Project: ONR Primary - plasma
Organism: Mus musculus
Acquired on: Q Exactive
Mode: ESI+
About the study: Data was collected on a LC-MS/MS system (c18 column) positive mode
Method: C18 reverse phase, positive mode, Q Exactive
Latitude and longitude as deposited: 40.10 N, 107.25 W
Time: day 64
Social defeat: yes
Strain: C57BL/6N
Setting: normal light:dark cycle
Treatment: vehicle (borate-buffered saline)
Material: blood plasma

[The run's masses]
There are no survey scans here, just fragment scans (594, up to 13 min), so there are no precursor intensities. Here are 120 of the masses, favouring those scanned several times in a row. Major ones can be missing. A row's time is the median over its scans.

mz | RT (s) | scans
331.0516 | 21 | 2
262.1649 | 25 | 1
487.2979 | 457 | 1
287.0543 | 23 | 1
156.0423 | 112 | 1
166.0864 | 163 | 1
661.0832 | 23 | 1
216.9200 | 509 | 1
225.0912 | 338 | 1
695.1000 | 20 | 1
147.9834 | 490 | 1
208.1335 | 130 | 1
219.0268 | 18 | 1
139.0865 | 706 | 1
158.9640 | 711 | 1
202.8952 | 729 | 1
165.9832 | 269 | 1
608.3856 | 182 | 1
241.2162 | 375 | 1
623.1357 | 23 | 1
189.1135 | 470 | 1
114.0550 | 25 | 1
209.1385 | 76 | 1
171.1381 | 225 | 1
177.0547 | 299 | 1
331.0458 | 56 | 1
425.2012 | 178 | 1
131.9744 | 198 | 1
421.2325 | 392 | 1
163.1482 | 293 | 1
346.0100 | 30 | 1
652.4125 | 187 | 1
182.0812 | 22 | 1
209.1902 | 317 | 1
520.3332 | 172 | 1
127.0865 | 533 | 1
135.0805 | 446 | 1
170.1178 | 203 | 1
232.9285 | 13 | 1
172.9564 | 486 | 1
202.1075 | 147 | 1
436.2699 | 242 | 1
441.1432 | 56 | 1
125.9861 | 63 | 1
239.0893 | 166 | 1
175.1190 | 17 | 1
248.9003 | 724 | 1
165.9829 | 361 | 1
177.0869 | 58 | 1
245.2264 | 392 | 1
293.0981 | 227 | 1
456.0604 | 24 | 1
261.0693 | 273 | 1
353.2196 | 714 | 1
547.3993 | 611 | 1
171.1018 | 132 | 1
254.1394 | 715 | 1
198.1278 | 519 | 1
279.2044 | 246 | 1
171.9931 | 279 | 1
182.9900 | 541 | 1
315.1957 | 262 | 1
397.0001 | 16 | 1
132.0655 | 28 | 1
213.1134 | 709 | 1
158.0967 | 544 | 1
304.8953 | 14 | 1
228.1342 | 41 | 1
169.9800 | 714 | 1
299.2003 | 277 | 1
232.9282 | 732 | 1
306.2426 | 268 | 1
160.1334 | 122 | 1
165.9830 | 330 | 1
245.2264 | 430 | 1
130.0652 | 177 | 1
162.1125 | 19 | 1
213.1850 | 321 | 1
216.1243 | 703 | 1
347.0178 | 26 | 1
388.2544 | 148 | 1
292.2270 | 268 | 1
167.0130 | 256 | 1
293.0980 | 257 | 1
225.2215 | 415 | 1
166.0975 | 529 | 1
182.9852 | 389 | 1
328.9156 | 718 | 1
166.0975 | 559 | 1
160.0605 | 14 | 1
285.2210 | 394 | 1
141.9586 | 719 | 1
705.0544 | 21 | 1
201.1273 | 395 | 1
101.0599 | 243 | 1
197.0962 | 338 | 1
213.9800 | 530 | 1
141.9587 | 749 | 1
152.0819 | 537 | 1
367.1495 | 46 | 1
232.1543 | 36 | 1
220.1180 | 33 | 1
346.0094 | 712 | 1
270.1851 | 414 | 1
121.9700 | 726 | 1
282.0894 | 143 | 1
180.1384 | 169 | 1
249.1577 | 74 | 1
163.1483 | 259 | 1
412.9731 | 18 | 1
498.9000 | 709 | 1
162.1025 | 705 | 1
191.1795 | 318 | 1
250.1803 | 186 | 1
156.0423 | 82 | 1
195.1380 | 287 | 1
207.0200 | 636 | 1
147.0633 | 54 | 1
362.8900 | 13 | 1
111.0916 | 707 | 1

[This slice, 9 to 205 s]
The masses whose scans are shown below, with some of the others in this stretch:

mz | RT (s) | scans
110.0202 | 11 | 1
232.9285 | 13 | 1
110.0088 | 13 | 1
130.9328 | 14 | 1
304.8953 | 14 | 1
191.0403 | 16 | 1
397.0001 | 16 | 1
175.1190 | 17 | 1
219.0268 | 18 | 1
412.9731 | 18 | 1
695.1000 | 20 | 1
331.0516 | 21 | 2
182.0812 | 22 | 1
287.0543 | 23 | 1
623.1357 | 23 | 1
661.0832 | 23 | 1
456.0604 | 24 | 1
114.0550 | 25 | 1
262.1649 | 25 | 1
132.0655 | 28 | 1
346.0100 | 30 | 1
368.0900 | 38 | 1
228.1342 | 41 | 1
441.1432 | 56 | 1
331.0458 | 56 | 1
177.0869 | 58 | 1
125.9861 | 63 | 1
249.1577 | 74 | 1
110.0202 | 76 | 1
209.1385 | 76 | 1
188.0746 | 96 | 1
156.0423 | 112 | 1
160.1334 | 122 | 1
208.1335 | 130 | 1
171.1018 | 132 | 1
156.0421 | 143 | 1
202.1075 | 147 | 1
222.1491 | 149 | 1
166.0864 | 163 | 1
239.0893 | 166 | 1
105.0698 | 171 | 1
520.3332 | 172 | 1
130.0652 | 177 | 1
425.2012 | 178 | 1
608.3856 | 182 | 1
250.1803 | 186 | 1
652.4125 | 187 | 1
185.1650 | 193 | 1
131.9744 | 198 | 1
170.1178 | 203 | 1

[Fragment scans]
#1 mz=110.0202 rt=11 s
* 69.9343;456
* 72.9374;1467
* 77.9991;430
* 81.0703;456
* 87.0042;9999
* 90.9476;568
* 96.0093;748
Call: Reads as inorganic or metal-containing ion. This scan alone may not settle the call. Confidence 0.90.

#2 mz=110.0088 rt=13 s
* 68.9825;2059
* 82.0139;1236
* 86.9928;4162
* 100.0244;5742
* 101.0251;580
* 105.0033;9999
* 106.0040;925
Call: Probably not a sample metabolite as such: magnesium adduct ion, MgC3H4NO2+. Confidence 0.96.

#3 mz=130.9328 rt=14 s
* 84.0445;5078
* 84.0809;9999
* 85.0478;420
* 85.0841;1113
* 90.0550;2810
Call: Reads as inorganic or metal-containing ion. This scan alone may not settle the call. Confidence 0.78.

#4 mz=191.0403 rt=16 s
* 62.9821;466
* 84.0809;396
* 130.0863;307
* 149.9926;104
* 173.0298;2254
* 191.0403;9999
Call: Mass differences fit H2O to 173.0298. No formula scored well. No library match.

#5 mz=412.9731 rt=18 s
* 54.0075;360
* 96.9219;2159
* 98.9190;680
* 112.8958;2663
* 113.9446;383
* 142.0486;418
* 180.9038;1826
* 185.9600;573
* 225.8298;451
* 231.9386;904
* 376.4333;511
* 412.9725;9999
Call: Reads as inorganic or metal-containing ion. Confidence 0.80.

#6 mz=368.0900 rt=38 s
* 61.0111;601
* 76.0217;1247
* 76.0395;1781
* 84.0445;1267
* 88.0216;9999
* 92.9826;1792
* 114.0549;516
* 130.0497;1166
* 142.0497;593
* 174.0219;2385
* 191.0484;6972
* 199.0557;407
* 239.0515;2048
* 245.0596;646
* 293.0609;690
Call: Ranked ion formulas (unconfirmed): C16H19FN3O2S2+ 0.78. Top candidate: [M+H]+ of C16H18FN3O2S2. Under C16H19FN3O2S2+: assigned product ions: 199.0557 C13H8FO+, 114.0549 C5H8NO2+, 92.9826 C2H5S2+, 88.0216 C3H6NS+, 84.0445 C4H6NO+, 76.0395 C2H6NO2+, 76.0217 C2H6NS+, 61.0111 C2H5S+. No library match.

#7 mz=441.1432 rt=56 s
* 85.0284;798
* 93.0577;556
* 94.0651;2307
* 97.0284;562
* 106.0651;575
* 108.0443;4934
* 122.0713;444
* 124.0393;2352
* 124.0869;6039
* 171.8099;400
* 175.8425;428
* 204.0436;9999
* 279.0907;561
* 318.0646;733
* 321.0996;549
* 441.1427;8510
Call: [M+H]+ of C18H24N4O7S, probably Cc1cc(C)nc(NS(=O)(=O)c2ccc(NC3OC(CO)C(O)C(O)C3O)cc2)n1. Confidence 0.71. Likely class: Benzene and substituted derivatives.
Peak formulas, by exact mass: m/z 441.1427 precursor; m/z 321.0996 C13H21O7S+; m/z 318.0646 C12H16NO7S+ (*S(=O)(=O)c1ccc(NC2OC(CO)C(O)C(O)C2O)cc1); m/z 279.0907 C12H15N4O2S+ (*Nc1ccc(S(=O)(=O)Nc2nc(C)cc(C)n2)cc1); m/z 124.0869 C6H10N3+ (*Nc1nc(C)cc(C)n1); m/z 124.0393 C6H6NO2+; m/z 122.0713 C6H8N3+ (*Nc1nc(C)cc(C)n1); m/z 108.0443 C6H6NO+; m/z 106.0651 C7H8N+; m/z 97.0284 C5H5O2+; m/z 94.0651 C6H8N+; m/z 85.0284 C4H5O2+
Structure candidates for C18H24N4O7S [M+H]+, most likely first: Cc1cc(C)nc(NS(=O)(=O)c2ccc(NC3OC(CO)C(O)C(O)C3O)cc2)n1: 0.71; not listed: 0.29

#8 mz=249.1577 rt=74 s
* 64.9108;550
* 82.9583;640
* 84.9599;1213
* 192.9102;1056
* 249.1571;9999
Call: Ion formula C12H22N2NaO2+; adduct and structure open. This ion alone may not settle the call.

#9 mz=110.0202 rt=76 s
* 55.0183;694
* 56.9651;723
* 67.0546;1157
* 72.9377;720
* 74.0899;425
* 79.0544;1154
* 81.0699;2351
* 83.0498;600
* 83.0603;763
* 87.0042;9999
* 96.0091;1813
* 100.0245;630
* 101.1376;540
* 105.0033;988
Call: Reads as inorganic or metal-containing ion. This scan alone may not settle the call. Confidence 0.90.

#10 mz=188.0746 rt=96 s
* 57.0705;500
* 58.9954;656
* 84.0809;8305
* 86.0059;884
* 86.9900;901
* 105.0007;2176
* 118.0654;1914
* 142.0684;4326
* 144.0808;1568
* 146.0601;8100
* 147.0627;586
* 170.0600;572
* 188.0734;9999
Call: Likely formula C8H13NO2S ([M+H]+, ion C8H14NO2S+). Confidence 0.86. Likely class: Carboxylic acids and derivatives.
Peak formulas, by exact mass: m/z 188.0734 precursor; m/z 142.0684 C7H12NS+ loss of CH2O2; m/z 118.0654 C8H8N+; m/z 105.0007 C3H5O2S+ loss of C5H9N; m/z 86.9900 C3H3OS+; m/z 86.0059 C3H4NS+; m/z 84.0809 C5H10N+; m/z 58.9954 C2H3S+; m/z 57.0705 C4H9+
Structure candidates for C8H13NO2S [M+H]+, most likely first: CCCCC1=NC(C(=O)O)CS1 (in silico): 0.14; CC(C)CC1=NC(C(=O)O)CS1: 0.12; 2-butan-2-yl-4,5-dihydro-1,3-thiazole-4-carboxylic acid, CCC(C)C1=NC(C(=O)O)CS1: 0.09; not listed: 0.65

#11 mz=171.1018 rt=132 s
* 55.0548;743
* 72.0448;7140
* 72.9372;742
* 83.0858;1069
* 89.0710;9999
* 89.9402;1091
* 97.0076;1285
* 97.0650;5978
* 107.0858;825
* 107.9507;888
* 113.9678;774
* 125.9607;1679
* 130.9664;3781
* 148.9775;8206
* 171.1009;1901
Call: Tentative composition C9H15O3+. This ion alone may not settle the call. Much of the strong signal is not assigned to this ion.

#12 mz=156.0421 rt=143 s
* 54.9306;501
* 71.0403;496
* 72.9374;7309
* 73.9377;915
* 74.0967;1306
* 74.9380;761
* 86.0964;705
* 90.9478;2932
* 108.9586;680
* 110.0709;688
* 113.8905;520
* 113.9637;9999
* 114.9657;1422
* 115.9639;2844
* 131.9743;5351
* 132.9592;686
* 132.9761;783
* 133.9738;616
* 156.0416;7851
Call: No formula scored well. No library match.

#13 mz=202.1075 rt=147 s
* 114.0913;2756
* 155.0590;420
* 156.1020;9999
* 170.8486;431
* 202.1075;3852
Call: Likely formula C9H15NO4 ([M+H]+, ion C9H16NO4+). Confidence 0.71.
Peak formulas, by exact mass: m/z 202.1075 precursor; m/z 156.1020 C8H14NO2+ loss of CH2O2; m/z 114.0913 C6H12NO+ loss of C3H4O3

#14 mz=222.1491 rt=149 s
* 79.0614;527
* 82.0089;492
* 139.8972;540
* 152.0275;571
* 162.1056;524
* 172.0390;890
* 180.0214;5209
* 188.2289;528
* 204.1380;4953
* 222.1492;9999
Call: Ion formula C13H20NO2+; adduct and structure open. This scan alone may not settle the call.

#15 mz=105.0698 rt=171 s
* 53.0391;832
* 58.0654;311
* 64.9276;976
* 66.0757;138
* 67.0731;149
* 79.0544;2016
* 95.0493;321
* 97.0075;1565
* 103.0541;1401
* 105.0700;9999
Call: Ion formula C8H9+; adduct and structure open. May be an in-source fragment.

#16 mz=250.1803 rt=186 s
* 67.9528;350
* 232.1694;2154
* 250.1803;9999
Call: Ion formula C15H24NO2+; adduct and structure open. This scan alone may not settle the call. Confidence 0.96.
Peak formulas, by exact mass: m/z 250.1803 precursor; m/z 232.1694 C15H22NO+ loss of H2O

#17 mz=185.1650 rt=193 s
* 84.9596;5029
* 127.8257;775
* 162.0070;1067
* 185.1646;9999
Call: Tentative composition C10H21N2O+. This scan alone may not settle the call.

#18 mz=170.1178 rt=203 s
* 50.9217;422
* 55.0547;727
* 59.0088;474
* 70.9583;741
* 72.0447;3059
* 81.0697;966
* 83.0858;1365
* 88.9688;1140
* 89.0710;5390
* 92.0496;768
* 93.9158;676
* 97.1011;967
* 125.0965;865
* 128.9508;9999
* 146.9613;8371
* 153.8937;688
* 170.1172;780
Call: Ion formula C9H16NO2+; adduct and structure open. Much of the strong signal is not assigned to this ion.

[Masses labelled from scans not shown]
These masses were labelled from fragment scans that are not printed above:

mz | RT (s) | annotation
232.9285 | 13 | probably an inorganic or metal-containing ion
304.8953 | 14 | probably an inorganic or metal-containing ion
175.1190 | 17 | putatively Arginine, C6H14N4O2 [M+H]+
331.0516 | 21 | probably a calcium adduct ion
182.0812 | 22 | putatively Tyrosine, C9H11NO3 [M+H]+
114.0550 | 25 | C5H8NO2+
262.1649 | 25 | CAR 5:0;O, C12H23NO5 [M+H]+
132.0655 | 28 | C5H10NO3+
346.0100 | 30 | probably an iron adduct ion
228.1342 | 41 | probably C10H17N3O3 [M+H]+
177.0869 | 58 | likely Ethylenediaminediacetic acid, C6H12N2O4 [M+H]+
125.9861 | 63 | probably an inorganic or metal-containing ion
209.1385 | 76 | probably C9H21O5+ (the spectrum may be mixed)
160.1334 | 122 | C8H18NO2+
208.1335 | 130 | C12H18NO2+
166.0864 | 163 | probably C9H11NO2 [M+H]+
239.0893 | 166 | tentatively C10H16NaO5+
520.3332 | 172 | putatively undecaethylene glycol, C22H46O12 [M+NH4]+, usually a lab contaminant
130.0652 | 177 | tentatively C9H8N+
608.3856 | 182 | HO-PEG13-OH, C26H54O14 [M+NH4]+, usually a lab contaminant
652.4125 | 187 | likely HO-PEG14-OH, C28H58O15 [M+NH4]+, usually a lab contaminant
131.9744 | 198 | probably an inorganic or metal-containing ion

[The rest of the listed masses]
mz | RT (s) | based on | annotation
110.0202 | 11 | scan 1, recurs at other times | probably an inorganic or metal-containing ion (perhaps background, or a peak's tail)
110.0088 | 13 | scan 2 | probably a magnesium adduct ion
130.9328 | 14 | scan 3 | probably an inorganic or metal-containing ion
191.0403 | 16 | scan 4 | unassigned
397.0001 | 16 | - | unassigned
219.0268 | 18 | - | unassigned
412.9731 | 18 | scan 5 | probably an inorganic or metal-containing ion
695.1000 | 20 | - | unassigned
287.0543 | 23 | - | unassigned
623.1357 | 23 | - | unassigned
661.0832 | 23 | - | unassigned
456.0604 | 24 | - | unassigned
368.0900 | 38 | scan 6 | unassigned
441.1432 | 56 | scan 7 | likely Cc1cc(C)nc(NS(=O)(=O)c2ccc(NC3OC(CO)C(O)C(O)C3O)cc2)n1, C18H24N4O7S [M+H]+
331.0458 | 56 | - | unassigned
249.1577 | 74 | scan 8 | probably C12H22N2NaO2+
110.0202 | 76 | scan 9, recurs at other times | probably an inorganic or metal-containing ion (perhaps background, or a peak's tail)
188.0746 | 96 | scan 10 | probably C8H13NO2S [M+H]+
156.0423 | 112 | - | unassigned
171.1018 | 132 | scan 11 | tentatively C9H15O3+ (the spectrum may be mixed)
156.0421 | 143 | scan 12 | unassigned
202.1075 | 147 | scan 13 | probably C9H15NO4 [M+H]+
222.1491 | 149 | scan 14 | probably C13H20NO2+
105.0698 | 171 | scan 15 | probably C8H9+
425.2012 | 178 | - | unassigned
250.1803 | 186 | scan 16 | probably C15H24NO2+
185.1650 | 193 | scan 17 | tentatively C10H21N2O+
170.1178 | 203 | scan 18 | probably C9H16NO2+ (the spectrum may be mixed)